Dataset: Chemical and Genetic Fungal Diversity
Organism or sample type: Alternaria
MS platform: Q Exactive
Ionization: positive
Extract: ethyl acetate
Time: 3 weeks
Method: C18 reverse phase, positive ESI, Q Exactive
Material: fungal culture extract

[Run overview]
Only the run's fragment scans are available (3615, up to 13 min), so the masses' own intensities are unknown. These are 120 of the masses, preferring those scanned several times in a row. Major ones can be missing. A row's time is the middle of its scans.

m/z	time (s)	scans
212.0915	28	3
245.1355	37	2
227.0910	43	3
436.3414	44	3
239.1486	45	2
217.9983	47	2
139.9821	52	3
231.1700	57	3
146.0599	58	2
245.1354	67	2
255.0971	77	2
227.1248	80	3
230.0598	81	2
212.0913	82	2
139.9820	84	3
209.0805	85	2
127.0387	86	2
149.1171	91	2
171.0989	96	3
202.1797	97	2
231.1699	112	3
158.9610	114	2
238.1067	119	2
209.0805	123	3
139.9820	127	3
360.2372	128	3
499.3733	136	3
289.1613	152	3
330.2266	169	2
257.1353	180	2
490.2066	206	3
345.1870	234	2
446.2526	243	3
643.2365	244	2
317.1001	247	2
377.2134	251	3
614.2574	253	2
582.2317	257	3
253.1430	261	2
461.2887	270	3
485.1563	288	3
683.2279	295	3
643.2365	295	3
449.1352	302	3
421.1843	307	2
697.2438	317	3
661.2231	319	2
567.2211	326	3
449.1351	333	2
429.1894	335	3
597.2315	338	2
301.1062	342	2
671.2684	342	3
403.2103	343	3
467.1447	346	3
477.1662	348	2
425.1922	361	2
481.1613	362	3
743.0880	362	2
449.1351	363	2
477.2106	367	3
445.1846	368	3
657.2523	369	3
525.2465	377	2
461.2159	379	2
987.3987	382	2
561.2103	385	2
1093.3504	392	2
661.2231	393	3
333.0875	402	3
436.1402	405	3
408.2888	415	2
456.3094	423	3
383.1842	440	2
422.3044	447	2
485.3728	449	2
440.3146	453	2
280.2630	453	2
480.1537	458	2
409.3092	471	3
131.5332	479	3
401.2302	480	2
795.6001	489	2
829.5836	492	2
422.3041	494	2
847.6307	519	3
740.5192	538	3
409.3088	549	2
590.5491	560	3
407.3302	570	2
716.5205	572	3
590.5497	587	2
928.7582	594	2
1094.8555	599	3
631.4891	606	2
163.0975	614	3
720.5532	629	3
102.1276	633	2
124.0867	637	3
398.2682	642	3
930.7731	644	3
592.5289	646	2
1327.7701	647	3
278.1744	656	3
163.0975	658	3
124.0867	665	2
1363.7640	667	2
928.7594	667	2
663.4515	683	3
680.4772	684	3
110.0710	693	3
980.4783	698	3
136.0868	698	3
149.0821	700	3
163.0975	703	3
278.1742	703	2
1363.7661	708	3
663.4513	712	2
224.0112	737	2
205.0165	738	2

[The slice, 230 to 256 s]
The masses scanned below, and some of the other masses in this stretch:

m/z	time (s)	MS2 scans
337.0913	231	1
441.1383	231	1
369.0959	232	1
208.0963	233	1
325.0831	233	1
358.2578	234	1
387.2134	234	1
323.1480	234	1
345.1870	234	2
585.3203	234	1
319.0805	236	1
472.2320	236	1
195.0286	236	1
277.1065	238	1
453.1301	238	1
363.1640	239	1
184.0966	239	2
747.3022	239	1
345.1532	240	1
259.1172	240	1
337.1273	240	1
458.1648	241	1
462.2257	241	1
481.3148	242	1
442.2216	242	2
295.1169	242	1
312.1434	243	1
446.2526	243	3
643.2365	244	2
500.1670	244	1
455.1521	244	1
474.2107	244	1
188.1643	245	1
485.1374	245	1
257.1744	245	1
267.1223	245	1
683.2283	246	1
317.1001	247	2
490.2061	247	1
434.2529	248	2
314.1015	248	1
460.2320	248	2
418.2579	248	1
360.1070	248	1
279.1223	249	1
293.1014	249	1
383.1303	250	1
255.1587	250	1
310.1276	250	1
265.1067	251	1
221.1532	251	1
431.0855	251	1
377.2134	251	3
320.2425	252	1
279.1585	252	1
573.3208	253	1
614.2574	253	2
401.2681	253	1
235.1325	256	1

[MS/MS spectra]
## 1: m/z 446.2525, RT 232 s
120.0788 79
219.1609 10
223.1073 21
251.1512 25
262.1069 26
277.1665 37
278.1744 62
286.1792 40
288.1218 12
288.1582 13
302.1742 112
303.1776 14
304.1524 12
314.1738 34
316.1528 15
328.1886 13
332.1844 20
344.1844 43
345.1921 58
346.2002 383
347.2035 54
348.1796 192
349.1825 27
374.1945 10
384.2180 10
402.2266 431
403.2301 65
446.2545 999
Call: Candidate ion formulas, none certain: C25H36NO6+ 0.51. Assuming C25H36NO6+: fragment formulas: 402.2266 C23H32NO5+, 348.1796 C19H26NO5+, 346.2002 C20H28NO4+, 344.1844 C20H26NO4+, 332.1844 C19H26NO4+, 314.1738 C19H24NO3+, 302.1742 C18H24NO3+, 286.1792 C18H24NO2+, 278.1744 C16H24NO3+, 262.1069 C14H16NO4+. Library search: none.

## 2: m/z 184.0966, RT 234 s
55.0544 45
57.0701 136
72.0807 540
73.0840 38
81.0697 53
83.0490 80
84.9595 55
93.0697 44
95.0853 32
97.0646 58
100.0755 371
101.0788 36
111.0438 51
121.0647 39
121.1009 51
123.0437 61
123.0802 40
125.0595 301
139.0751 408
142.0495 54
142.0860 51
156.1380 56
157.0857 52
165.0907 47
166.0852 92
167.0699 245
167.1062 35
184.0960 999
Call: C9H14NO3+; most likely C9H13NO3 as [M+H]+. No structure assigned.
Fragment ions:
  55.0544: C4H7+ (C5H7NO3 lost)
  57.0701: C4H9+ (C5H5NO3 lost)
  72.0807: C4H10N+ (C5H4O3 lost)
  81.0697: C6H9+ (C3H5NO3 lost)
  83.0490: C5H7O+ (C4H7NO2 lost)
  93.0697: C7H9+ (C2H5NO3 lost)
  95.0853: C7H11+ (C2H3NO3 lost)
  97.0646: C6H9O+ (C3H5NO2 lost)
  100.0755: C5H10NO+ (C4H4O2 lost)
  111.0438: C6H7O2+ (C3H7NO lost)
  121.0647: C8H9O+ (CH5NO2 lost)
  123.0437: C7H7O2+ (C2H7NO lost)
  123.0802: C8H11O+ (CH3NO2 lost)
  125.0595: C7H9O2+ (C2H5NO lost)
  139.0751: C8H11O2+ (CH3NO lost)
  142.0495: C6H8NO3+ (C3H6 lost)
  142.0860: C7H12NO2+ (C2H2O lost)
  157.0857: C8H13O3+ (HCN lost)
  166.0852: C9H12NO2+ (H2O lost)
  167.0699: C9H11O3+ (NH3 lost)
  184.0960: C9H14NO3+ precursor
Structure candidates for C9H13NO3 [M+H]+, most likely first:
  25% 3-Aipta, CC(=O)C1=C(O)C(C(C)C)NC1=O
  9% 5-ethyl-3-(1-hydroxyethylidene)piperidine-2,4-dione, CCC1CNC(=O)C(=C(C)O)C1=O
  66% not listed

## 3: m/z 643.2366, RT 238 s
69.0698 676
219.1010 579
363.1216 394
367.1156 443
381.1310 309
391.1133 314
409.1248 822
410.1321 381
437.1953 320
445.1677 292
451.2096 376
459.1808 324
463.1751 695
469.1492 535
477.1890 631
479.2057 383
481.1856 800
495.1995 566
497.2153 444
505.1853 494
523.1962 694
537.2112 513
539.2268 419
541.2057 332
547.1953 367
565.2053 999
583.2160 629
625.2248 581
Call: C33H39O13+; most likely C33H38O13 as [M+H]+. No structure assigned.
Fragment ions:
  69.0698: C5H9+
  219.1010: C13H15O3+
  363.1216: C22H19O5+
  367.1156: C21H19O6+
  381.1310: C22H21O6+
  437.1953: C26H29O6+
  445.1677: C20H29O11+ (C13H10O2 lost)
  451.2096: C27H31O6+ (C6H8O7 lost)
  459.1808: C28H27O6+ (C5H12O7 lost)
  463.1751: C27H27O7+ (C6H12O6 lost)
  469.1492: C25H25O9+ (C8H14O4 lost)
  477.1890: C28H29O7+ (C5H10O6 lost)
  479.2057: C28H31O7+ (C5H8O6 lost)
  481.1856: C27H29O8+ (C6H10O5 lost)
  495.1995: C28H31O8+ (C5H8O5 lost)
  497.2153: C28H33O8+ (C5H6O5 lost)
  505.1853: C29H29O8+ (C4H10O5 lost)
  523.1962: C29H31O9+ (C4H8O4 lost)
  537.2112: C30H33O9+ (C3H6O4 lost)
  539.2268: C30H35O9+ (C3H4O4 lost)
  541.2057: C29H33O10+ (C4H6O3 lost)
  547.1953: C31H31O9+
  565.2053: C31H33O10+ (C2H6O3 lost)
  583.2160: C31H35O11+ (C2H4O2 lost)
  625.2248: C33H37O12+ (H2O lost)

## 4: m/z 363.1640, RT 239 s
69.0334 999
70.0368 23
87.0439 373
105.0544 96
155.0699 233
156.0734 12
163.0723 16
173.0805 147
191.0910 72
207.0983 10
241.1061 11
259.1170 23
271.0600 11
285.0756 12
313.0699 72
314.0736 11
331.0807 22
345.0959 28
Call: Tentatively CC(O)CC(=O)OC(C)CC(=O)OC(C)CC(=O)OC(C)CC(=O)O or a related isomer (C16H26O9, [M+H]+). Likely class: Carboxylic acids and derivatives.
Fragment ions:
  69.0334: C4H5O+
  87.0439: C4H7O2+
  105.0544: C4H9O3+
  155.0699: C8H11O3+
  173.0805: C8H13O4+ (C8H14O5 lost)
  191.0910: C8H15O5+ (C8H12O4 lost)
Structure candidates for C16H26O9 [M+H]+, most likely first:
  42% CC(O)CC(=O)OC(C)CC(=O)OC(C)CC(=O)OC(C)CC(=O)O
  58% not listed

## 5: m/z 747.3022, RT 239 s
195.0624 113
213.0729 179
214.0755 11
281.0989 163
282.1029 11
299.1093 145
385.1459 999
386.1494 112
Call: Elutes with scan 4, and the two masses fit one molecule, C16H26O9, as [M+H]+ there and [2M+Na]+ here. That would make the ion C32H52NaO18+.
Fragment ions:
  195.0624: C8H12NaO4+
  213.0729: C8H14NaO5+
  281.0989: C12H18NaO6+
  299.1093: C12H20NaO7+
  385.1459: C16H26NaO9+

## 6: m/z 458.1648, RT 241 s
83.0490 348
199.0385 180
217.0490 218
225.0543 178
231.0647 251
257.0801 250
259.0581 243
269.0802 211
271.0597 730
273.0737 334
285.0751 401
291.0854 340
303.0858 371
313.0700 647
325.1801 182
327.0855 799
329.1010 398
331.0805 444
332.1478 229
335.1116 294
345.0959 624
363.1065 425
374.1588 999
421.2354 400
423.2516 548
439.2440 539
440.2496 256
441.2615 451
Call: Best ion formula, uncertain: C20H28NO11+.
Fragment ions:
  83.0490: C5H7O+
  199.0385: C12H7O3+
  217.0490: C12H9O4+
  225.0543: C14H9O3+
  231.0647: C13H11O4+
  291.0854: C15H15O6+ (C5H13NO5 lost)
  313.0700: C17H13O6+
  327.0855: C18H15O6+
  329.1010: C18H17O6+
  331.0805: C17H15O7+
  332.1478: C18H22NO5+ (C2H6O6 lost)
  335.1116: C17H19O7+ (C3H9NO4 lost)
  345.0959: C18H17O7+
  363.1065: C18H19O8+

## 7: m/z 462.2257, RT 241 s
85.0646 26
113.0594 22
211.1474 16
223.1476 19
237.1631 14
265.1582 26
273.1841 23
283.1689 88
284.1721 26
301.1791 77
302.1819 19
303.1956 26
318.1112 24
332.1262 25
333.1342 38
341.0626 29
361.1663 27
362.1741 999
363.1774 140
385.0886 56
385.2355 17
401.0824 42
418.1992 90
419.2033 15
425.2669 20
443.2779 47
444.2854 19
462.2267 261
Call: Best ion formula, uncertain: C28H32NO5+.
Fragment ions:
  283.1689: C19H23O2+ (C9H9NO3 lost)
  301.1791: C19H25O3+ (C9H7NO2 lost)
  362.1741: C23H24NO3+ (C5H8O2 lost)
  418.1992: C26H28NO4+ (C2H4O lost)
  462.2267: C28H32NO5+ precursor

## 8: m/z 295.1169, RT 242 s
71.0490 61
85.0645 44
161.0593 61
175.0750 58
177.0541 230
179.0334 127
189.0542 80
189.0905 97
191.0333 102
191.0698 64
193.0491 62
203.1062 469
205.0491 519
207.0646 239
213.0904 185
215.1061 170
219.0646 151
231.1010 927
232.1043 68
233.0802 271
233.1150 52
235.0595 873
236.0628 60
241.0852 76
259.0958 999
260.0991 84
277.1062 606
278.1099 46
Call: C15H18O6, seen as [M+H]+. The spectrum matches 3-(2,4-dihydroxypentyl)-8-hydroxy-6-methoxyisochromen-1-one, COc1cc(O)c2c(=O)oc(CC(O)CC(C)O)cc2c1 (MSI level 2). Belongs to Isocoumarins and derivatives.
Fragment ions:
  71.0490: C4H7O+
  175.0750: C11H11O2+ (C4H8O4 lost)
  177.0541: C10H9O3+ (C5H10O3 lost)
  179.0334: C9H7O4+ (C6H12O2 lost)
  189.0542: C11H9O3+ (C4H10O3 lost)
  189.0905: C12H13O2+ (C3H6O4 lost)
  191.0333: C10H7O4+ from *c1cc2cc(OC)cc(O)c2c(=O)o1
  191.0698: C11H11O3+ (C4H8O3 lost)
  193.0491: C10H9O4+ from *c1cc2cc(OC)cc(O)c2c(=O)o1
  203.1062: C13H15O2+ (C2H4O4 lost)
  205.0491: C11H9O4+ from *Cc1cc2cc(OC)cc(O)c2c(=O)o1
  207.0646: C11H11O4+ from *Cc1cc2cc(OC)cc(O)c2c(=O)o1
  213.0904: C14H13O2+
  215.1061: C14H15O2+ (CH4O4 lost)
  219.0646: C12H11O4+ (C3H8O2 lost)
  231.1010: C14H15O3+ (CH2O2 + H2O lost)
  233.0802: C13H13O4+ (C2H6O2 lost)
  235.0595: C12H11O5+ from *C(O)Cc1cc2cc(OC)cc(O)c2c(=O)o1
  241.0852: C15H13O3+ (3 H2O lost)
  259.0958: C15H15O4+ (2 H2O lost)
  277.1062: C15H17O5+ (H2O lost)

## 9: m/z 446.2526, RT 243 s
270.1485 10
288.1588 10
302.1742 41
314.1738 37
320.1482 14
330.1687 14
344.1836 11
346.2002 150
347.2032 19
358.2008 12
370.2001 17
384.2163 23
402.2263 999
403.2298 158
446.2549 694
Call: C25H36NO6+; most likely C25H35NO6 as [M+H]+. No structure assigned. This scan alone may not settle the call.
Fragment ions:
  302.1742: C18H24NO3+ (C7H12O3 lost)
  346.2002: C20H28NO4+ (C5H8O2 lost)
  402.2263: C23H32NO5+ (C2H4O lost)
  446.2549: C25H36NO6+ precursor

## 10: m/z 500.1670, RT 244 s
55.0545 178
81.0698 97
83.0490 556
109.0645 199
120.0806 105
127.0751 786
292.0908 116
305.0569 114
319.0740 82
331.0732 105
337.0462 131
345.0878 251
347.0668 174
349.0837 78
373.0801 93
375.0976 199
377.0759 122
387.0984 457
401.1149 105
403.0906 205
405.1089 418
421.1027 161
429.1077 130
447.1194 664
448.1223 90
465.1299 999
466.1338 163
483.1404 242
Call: Best ion formula, uncertain: C23H31ClNO9+.
Fragment ions:
  55.0545: C4H7+
  81.0698: C6H9+
  83.0490: C5H7O+
  109.0645: C7H9O+
  127.0751: C7H11O2+
  305.0569: C16H14ClO4+ (C7H17NO5 lost)
  319.0740: C17H16ClO4+ (C6H15NO5 lost)
  337.0462: C16H14ClO6+ (C7H17NO3 lost)
  349.0837: C18H18ClO5+ (C5H13NO4 lost)
  375.0976: C20H20ClO5+
  387.0984: C21H20ClO5+
  401.1149: C22H22ClO5+
  405.1089: C21H22ClO6+
  421.1027: C21H22ClO7+
  429.1077: C23H22ClO6+
  447.1194: C23H24ClO7+ (2 H2O + NH3 lost)
  465.1299: C23H26ClO8+ (H2O + NH3 lost)
  483.1404: C23H28ClO9+ (NH3 lost)

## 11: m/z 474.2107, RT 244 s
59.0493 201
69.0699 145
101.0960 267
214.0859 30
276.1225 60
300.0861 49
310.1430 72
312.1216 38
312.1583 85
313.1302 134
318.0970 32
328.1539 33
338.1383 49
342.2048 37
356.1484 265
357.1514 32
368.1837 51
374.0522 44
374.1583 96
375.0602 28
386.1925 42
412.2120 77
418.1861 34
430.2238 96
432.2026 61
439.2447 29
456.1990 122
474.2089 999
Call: Best ion formula, uncertain: C25H32NO8+.
Fragment ions:
  59.0493: C3H7O+
  69.0699: C5H9+
  101.0960: C6H13O+
  214.0859: C13H12NO2+
  276.1225: C15H18NO4+ (C10H14O4 lost)
  300.0861: C16H14NO5+ (C9H18O3 lost)
  310.1430: C19H20NO3+ (C6H12O5 lost)
  312.1216: C18H18NO4+ (C7H14O4 lost)
  312.1583: C19H22NO3+ (C6H10O5 lost)
  313.1302: C18H19NO4+•
  318.0970: C16H16NO6+ (C9H16O2 lost)
  328.1539: C19H22NO4+ (C6H10O4 lost)
  338.1383: C20H20NO4+ (C5H12O4 lost)
  342.2048: C21H28NO3+ (C4H4O5 lost)
  356.1484: C20H22NO5+ (C5H10O3 lost)
  368.1837: C22H26NO4+ (C3H6O4 lost)
  374.1583: C20H24NO6+ (C5H8O2 lost)
  412.2120: C24H30NO5+ (CH2O3 lost)
  418.1861: C22H28NO7+ (C3H4O lost)
  432.2026: C23H30NO7+ (C2H2O lost)
  456.1990: C25H30NO7+ (H2O lost)
  474.2089: C25H32NO8+ precursor

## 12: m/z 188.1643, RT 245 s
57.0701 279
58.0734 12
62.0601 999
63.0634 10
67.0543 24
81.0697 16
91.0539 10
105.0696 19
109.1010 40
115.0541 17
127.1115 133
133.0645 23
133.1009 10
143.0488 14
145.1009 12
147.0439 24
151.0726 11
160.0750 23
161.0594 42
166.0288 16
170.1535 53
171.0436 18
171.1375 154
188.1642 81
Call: Ion formula C10H22NO2+; adduct and structure open. Likely class: Organonitrogen compounds.
Fragment ions:
  57.0701: C4H9+ (C6H13NO2 lost)
  62.0601: C2H8NO+ (C8H14O lost)
  109.1010: C8H13+
  127.1115: C8H15O+ (C2H7NO lost)
  170.1535: C10H20NO+ (H2O lost)
  171.1375: C10H19O2+ (NH3 lost)
  188.1642: C10H22NO2+ precursor

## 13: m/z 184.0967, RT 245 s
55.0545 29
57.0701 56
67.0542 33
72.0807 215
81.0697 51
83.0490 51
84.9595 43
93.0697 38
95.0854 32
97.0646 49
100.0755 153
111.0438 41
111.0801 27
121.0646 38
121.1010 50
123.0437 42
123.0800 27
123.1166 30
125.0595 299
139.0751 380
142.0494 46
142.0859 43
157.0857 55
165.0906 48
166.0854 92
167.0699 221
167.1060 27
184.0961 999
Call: Ion formula C9H14NO3+; adduct and structure open.
Fragment ions:
  55.0545: C4H7+ (C5H7NO3 lost)
  57.0701: C4H9+ (C5H5NO3 lost)
  67.0542: C5H7+ (C4H7NO3 lost)
  72.0807: C4H10N+ (C5H4O3 lost)
  81.0697: C6H9+ (C3H5NO3 lost)
  83.0490: C5H7O+ (C4H7NO2 lost)
  93.0697: C7H9+ (C2H5NO3 lost)
  95.0854: C7H11+ (C2H3NO3 lost)
  97.0646: C6H9O+ (C3H5NO2 lost)
  100.0755: C5H10NO+ (C4H4O2 lost)
  111.0438: C6H7O2+ (C3H7NO lost)
  111.0801: C7H11O+ (C2H3NO2 lost)
  121.0646: C8H9O+ (CH5NO2 lost)
  123.0437: C7H7O2+ (C2H7NO lost)
  123.0800: C8H11O+ (CH3NO2 lost)
  125.0595: C7H9O2+ (C2H5NO lost)
  139.0751: C8H11O2+ (CH3NO lost)
  142.0494: C6H8NO3+ (C3H6 lost)
  142.0859: C7H12NO2+ (C2H2O lost)
  157.0857: C8H13O3+ (HCN lost)
  166.0854: C9H12NO2+ (H2O lost)
  167.0699: C9H11O3+ (NH3 lost)
  184.0961: C9H14NO3+ precursor

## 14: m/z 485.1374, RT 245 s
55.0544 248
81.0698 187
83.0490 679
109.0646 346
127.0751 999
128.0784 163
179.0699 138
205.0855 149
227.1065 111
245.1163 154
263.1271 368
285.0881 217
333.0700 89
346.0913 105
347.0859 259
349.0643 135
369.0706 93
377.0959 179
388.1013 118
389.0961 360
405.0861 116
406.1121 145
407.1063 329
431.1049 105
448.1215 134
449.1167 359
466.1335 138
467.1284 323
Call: Best ion formula, uncertain: C24H23ClFN4O4+.
Fragment ions:
  55.0544: C4H7+
  81.0698: C6H9+
  83.0490: C5H7O+
  109.0646: C7H9O+
  127.0751: C7H11O2+
  285.0881: C14H18ClO4+
  388.1013: C23H16ClFN3+
  406.1121: C23H18ClFN3O+ (CH5NO3 lost)
  407.1063: C22H17ClFN4O+ (C2H6O3 lost)
  431.1049: C24H17ClFN4O+ (3 H2O lost)
  449.1167: C24H19ClFN4O2+ (2 H2O lost)
  467.1284: C24H21ClFN4O3+ (H2O lost)

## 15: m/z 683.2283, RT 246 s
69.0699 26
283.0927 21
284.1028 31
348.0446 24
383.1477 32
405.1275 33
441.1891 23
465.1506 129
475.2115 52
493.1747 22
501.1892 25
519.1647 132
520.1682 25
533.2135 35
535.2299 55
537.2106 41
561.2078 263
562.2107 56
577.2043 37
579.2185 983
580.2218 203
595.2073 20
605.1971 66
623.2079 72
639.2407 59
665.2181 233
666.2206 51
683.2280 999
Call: C33H40NaO14+; most likely C33H40O14 as [M+Na]+. No structure assigned.
Fragment ions:
  465.1506: C24H26NaO8+
  475.2115: C29H31O6+
  561.2078: C30H34NaO9+ (C3H6O5 lost)
  579.2185: C30H36NaO10+ (C3H4O4 lost)
  605.1971: C31H34NaO11+ (C2H6O3 lost)
  623.2079: C31H36NaO12+ (C2H4O2 lost)
  639.2407: C32H40NaO12+ (CO2 lost)
  665.2181: C33H38NaO13+ (H2O lost)
  683.2280: C33H40NaO14+ precursor

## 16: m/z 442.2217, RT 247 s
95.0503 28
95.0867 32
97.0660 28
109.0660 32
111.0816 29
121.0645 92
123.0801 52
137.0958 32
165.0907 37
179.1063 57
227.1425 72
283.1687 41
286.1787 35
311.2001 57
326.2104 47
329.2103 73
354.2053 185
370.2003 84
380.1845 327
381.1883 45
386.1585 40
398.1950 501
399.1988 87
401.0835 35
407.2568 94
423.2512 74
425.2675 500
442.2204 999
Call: C25H32NO6+; most likely C25H31NO6 as [M+H]+. No structure assigned. This scan alone may not settle the call.
Fragment ions:
  121.0645: C8H9O+
  123.0801: C8H11O+
  137.0958: C9H13O+
  165.0907: C10H13O2+
  179.1063: C11H15O2+
  227.1425: C16H19O+
  283.1687: C19H23O2+ (C6H9NO4 lost)
  286.1787: C18H24NO2+ (C7H8O4 lost)
  311.2001: C21H27O2+ (C4H5NO4 lost)
  326.2104: C21H28NO2+ (C4H4O4 lost)
  329.2103: C21H29O3+ (C4H3NO3 lost)
  354.2053: C22H28NO3+ (C3H4O3 lost)
  370.2003: C22H28NO4+ (C3H4O2 lost)
  380.1845: C23H26NO4+ (C2H6O2 lost)
  386.1585: C21H24NO6+ (C4H8 lost)
  398.1950: C23H28NO5+ (C2H4O lost)
  442.2204: C25H32NO6+ precursor

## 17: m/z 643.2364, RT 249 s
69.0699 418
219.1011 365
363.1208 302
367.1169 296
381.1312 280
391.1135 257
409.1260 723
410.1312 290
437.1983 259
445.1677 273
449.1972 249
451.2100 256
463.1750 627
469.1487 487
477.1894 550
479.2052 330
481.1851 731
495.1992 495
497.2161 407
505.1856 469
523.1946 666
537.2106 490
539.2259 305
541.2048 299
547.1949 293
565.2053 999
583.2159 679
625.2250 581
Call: C33H39O13+; most likely C33H38O13 as [M+H]+. No structure assigned.
Fragment ions:
  69.0699: C5H9+
  219.1011: C13H15O3+
  363.1208: C22H19O5+
  367.1169: C21H19O6+
  381.1312: C22H21O6+
  409.1260: C23H21O7+
  445.1677: C20H29O11+ (C13H10O2 lost)
  451.2100: C27H31O6+ (C6H8O7 lost)
  463.1750: C27H27O7+ (C6H12O6 lost)
  469.1487: C25H25O9+ (C8H14O4 lost)
  477.1894: C28H29O7+ (C5H10O6 lost)
  479.2052: C28H31O7+ (C5H8O6 lost)
  481.1851: C27H29O8+ (C6H10O5 lost)
  495.1992: C28H31O8+ (C5H8O5 lost)
  497.2161: C28H33O8+ (C5H6O5 lost)
  505.1856: C29H29O8+ (C4H10O5 lost)
  523.1946: C29H31O9+ (C4H8O4 lost)
  537.2106: C30H33O9+ (C3H6O4 lost)
  539.2259: C30H35O9+ (C3H4O4 lost)
  541.2048: C29H33O10+ (C4H6O3 lost)
  547.1949: C31H31O9+
  565.2053: C31H33O10+ (C2H6O3 lost)
  583.2159: C31H35O11+ (C2H4O2 lost)
  625.2250: C33H37O12+ (H2O lost)

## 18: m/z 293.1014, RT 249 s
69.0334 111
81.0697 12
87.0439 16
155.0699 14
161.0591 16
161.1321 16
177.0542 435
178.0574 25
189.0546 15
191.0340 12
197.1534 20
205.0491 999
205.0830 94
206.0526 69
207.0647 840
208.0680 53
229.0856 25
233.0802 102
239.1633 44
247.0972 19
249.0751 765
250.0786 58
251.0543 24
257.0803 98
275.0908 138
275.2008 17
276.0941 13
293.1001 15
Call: C15H17O6+; most likely C15H16O6 as [M+H]+. No structure assigned.
Fragment ions:
  69.0334: C4H5O+
  177.0542: C10H9O3+ (C5H8O3 lost)
  205.0491: C11H9O4+ (C4H8O2 lost)
  207.0647: C11H11O4+ (C4H6O2 lost)
  233.0802: C13H13O4+ (C2H4O2 lost)
  249.0751: C13H13O5+ (C2H4O lost)
  257.0803: C15H13O4+ (2 H2O lost)
  275.0908: C15H15O5+ (H2O lost)
  293.1001: C15H17O6+ precursor
Structure candidates for C15H16O6 [M+H]+, most likely first:
  15% Peneciraistin D, Cc1c(O)cc2cc(CC(=O)CC(C)O)oc(=O)c2c1O
  3% COc1cc(O)c2c(=O)oc(CC(=O)CC(C)O)cc2c1 (in silico)
  82% not listed

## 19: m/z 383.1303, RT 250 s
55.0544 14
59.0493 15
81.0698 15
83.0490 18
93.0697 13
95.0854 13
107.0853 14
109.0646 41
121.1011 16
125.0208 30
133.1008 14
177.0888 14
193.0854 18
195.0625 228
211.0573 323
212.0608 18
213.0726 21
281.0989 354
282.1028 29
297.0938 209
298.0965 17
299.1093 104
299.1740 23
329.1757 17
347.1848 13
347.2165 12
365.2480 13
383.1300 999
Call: C16H24NaO9+; most likely C16H24O9 as [M+Na]+. No structure assigned.
Fragment ions:
  59.0493: C3H7O+
  81.0698: C6H9+
  83.0490: C5H7O+
  109.0646: C7H9O+
  121.1011: C9H13+
  125.0208: C4H6NaO3+
  193.0854: C11H13O3+ (C5H11NaO6 lost)
  195.0625: C8H12NaO4+ (C8H12O5 lost)
  211.0573: C8H12NaO5+ (C8H12O4 lost)
  213.0726: C8H14NaO5+ (C8H10O4 lost)
  281.0989: C12H18NaO6+ (C4H6O3 lost)
  297.0938: C12H18NaO7+ (C4H6O2 lost)
  299.1093: C12H20NaO7+ (C4H4O2 lost)
  383.1300: C16H24NaO9+ precursor

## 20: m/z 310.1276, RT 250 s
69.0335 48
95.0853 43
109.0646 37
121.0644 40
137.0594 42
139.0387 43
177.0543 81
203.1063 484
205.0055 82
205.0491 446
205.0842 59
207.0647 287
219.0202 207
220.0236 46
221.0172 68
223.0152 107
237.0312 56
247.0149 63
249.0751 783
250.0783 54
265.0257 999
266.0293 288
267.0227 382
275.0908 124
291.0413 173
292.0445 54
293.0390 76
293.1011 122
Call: Best ion formula, uncertain: C15H20NO6+.
Fragment ions:
  69.0335: C4H5O+
  95.0853: C7H11+
  137.0594: C8H9O2+ (C7H11NO4 lost)
  139.0387: C7H7O3+ (C8H13NO3 lost)
  177.0543: C10H9O3+ (C5H11NO3 lost)
  203.1063: C13H15O2+ (C2H5NO4 lost)
  205.0491: C11H9O4+ (C4H11NO2 lost)
  207.0647: C11H11O4+ (C4H9NO2 lost)
  249.0751: C13H13O5+ (C2H7NO lost)
  275.0908: C15H15O5+ (H2O + NH3 lost)
  293.1011: C15H17O6+ (NH3 lost)

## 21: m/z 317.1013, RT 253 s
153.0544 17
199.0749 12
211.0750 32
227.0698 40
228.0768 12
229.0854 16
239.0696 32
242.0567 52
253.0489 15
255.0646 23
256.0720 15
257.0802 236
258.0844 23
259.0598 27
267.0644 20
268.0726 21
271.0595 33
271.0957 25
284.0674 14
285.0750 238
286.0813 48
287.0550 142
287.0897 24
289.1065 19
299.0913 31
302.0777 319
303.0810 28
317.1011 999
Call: Appears at about the same time as scan 8, and the two masses fit one molecule, C15H18O6, as [M+H]+ there and [M+Na]+ here. From this scan alone: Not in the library, but it fragments like 3,4,6-trimethoxyphenanthrene-2,7-diol (COc1cc2c(ccc3cc(O)c(OC)c(OC)c32)cc1O) offset by +15.9949 = +O. So [M+H]+ of C17H16O6. The scaffold is a hypothesis.
Fragment ions:
  199.0749: C13H11O2+ (C4H6O4 lost)
  211.0750: C14H11O2+ (C3H6O4 lost)
  227.0698: C14H11O3+ (C3H6O3 lost)
  229.0854: C14H13O3+ (C3H4O3 lost)
  239.0696: C15H11O3+ (C2H6O3 lost)
  242.0567: C14H10O4+•
  255.0646: C15H11O4+ (C2H6O2 lost)
  257.0802: C15H13O4+ (C2H4O2 lost)
  259.0598: C14H11O5+ (C3H6O lost)
  271.0595: C15H11O5+ (C2H6O lost)
  285.0750: C16H13O5+ (CH4O lost)
  287.0550: C15H11O6+ (C2H6 lost)
  289.1065: C16H17O5+ (CO lost)
  302.0777: C16H14O6+•
  317.1011: C17H17O6+ precursor

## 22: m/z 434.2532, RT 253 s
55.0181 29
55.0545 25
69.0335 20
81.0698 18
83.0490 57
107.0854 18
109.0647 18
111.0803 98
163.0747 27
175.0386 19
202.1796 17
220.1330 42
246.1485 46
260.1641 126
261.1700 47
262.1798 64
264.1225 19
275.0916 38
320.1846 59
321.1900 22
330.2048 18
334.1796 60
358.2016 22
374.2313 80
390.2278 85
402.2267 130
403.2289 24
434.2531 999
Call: Best ion formula, uncertain: C24H36NO6+.
Fragment ions:
  55.0181: C3H3O+
  55.0545: C4H7+
  69.0335: C4H5O+
  81.0698: C6H9+
  83.0490: C5H7O+
  107.0854: C8H11+
  109.0647: C7H9O+
  111.0803: C7H11O+
  163.0747: C10H11O2+
  175.0386: C10H7O3+
  202.1796: C11H24NO2+
  220.1330: C13H18NO2+
  246.1485: C15H20NO2+ (C9H16O4 lost)
  260.1641: C16H22NO2+ (C8H14O4 lost)
  262.1798: C16H24NO2+ (C8H12O4 lost)
  264.1225: C14H18NO4+ (C10H18O2 lost)
  275.0916: C15H15O5+ (C9H21NO lost)
  320.1846: C18H26NO4+ (C6H10O2 lost)
  330.2048: C20H28NO3+ (C4H8O3 lost)
  334.1796: C22H24NO2+
  358.2016: C21H28NO4+ (C3H8O2 lost)
  374.2313: C22H32NO4+ (C2H4O2 lost)
  390.2278: C22H32NO5+ (C2H4O lost)
  402.2267: C23H32NO5+ (CH4O lost)
  434.2531: C24H36NO6+ precursor

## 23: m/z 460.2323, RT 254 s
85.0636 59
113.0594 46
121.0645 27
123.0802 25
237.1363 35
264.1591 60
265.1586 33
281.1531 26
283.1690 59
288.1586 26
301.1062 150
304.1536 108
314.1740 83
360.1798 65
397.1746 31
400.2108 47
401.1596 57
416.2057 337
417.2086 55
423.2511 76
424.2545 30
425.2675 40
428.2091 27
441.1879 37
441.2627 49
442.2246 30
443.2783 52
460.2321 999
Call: Best ion formula, uncertain: C25H34NO7+.
Fragment ions:
  113.0594: C6H9O2+
  121.0645: C8H9O+
  123.0802: C8H11O+
  237.1363: C13H19NO3+•
  264.1591: C15H22NO3+ (C10H12O4 lost)
  265.1586: C19H21O+ (C6H13NO6 lost)
  281.1531: C19H21O2+ (C6H13NO5 lost)
  283.1690: C19H23O2+ (C6H11NO5 lost)
  288.1586: C17H22NO3+ (C8H12O4 lost)
  301.1062: C17H17O5+ (C8H17NO2 lost)
  304.1536: C17H22NO4+ (C8H12O3 lost)
  314.1740: C19H24NO3+ (C6H10O4 lost)
  360.1798: C20H26NO5+ (C5H8O2 lost)
  400.2108: C23H30NO5+ (C2H4O2 lost)
  401.1596: C22H25O7+ (C3H9N lost)
  416.2057: C23H30NO6+ (C2H4O lost)
  460.2321: C25H34NO7+ precursor

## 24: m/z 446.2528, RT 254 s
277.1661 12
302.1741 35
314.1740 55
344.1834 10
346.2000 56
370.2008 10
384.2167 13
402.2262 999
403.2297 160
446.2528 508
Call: Best ion formula, uncertain: C25H36NO6+. This scan alone may not settle the call.
Fragment ions:
  314.1740: C19H24NO3+ (C6H12O3 lost)
  346.2000: C20H28NO4+ (C5H8O2 lost)
  402.2262: C23H32NO5+ (C2H4O lost)
  446.2528: C25H36NO6+ precursor

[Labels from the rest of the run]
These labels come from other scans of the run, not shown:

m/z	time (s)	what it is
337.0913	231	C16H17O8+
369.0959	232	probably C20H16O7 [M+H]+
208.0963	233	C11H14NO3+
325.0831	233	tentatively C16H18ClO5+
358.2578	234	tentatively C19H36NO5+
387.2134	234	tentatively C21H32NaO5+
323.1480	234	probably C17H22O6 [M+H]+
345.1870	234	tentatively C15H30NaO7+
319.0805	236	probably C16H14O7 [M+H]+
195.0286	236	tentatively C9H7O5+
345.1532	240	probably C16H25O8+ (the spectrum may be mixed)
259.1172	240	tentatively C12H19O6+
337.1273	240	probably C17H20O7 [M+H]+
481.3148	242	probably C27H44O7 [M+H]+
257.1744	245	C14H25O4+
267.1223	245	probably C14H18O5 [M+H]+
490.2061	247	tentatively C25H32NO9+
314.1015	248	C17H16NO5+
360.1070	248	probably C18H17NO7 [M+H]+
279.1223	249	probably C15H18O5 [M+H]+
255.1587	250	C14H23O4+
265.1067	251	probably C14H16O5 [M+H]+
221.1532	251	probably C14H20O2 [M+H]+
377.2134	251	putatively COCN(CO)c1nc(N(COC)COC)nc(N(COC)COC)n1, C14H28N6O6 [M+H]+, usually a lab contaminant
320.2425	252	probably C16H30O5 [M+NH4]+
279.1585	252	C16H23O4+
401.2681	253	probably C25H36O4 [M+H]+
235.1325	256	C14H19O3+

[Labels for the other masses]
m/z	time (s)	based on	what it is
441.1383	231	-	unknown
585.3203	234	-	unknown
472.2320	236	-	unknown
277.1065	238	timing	probably [M+H-H2O]+ of the molecule that gives 295.1169 (C15H18O6)
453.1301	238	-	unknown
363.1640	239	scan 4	tentatively CC(O)CC(=O)OC(C)CC(=O)OC(C)CC(=O)OC(C)CC(=O)O or an isomer, C16H26O9 [M+H]+
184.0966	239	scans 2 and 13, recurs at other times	probably C9H13NO3 [M+H]+ (perhaps background, or a peak's tail)
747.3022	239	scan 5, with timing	probably [2M+Na]+ of the molecule that gives 363.1640 (C16H26O9)
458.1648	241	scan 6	tentatively C20H28NO11+
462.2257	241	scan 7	tentatively C28H32NO5+
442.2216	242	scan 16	probably C25H31NO6 [M+H]+
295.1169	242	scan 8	putatively 3-(2,4-dihydroxypentyl)-8-hydroxy-6-methoxyisochromen-1-one, C15H18O6 [M+H]+
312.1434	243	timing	probably [M+NH4]+ of the molecule that gives 295.1169 (C15H18O6)
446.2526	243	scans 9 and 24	probably C25H35NO6 [M+H]+
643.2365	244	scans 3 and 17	probably C33H38O13 [M+H]+
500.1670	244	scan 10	tentatively C23H31ClNO9+
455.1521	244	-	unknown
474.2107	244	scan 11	tentatively C25H32NO8+
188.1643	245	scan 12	C10H22NO2+
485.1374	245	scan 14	tentatively C24H23ClFN4O4+
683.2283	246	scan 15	probably C33H40O14 [M+Na]+
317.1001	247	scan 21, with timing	probably C17H16O6 [M+H]+, though it may just be [M+Na]+ of the molecule that gives 295.1169 (C15H18O6)
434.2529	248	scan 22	tentatively C24H36NO6+
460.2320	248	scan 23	tentatively C25H34NO7+
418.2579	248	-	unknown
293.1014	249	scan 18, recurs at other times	probably C15H16O6 [M+H]+ (perhaps background, or a peak's tail)
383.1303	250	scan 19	probably C16H24O9 [M+Na]+
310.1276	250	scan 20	tentatively C15H20NO6+
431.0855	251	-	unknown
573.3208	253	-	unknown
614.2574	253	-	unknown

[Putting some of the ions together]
- At 239 s, 2 masses probably come from one molecule, tentatively CC(O)CC(=O)OC(C)CC(=O)OC(C)CC(=O)OC(C)CC(=O)O or an isomer (C16H26O9): 363.1640 [M+H]+ and 747.3022 [2M+Na]+.
- At 242 s, 3 masses probably come from one molecule, putatively 3-(2,4-dihydroxypentyl)-8-hydroxy-6-methoxyisochromen-1-one (C15H18O6): 295.1169 [M+H]+, 312.1434 [M+NH4]+ and 277.1065 [M+H-H2O]+.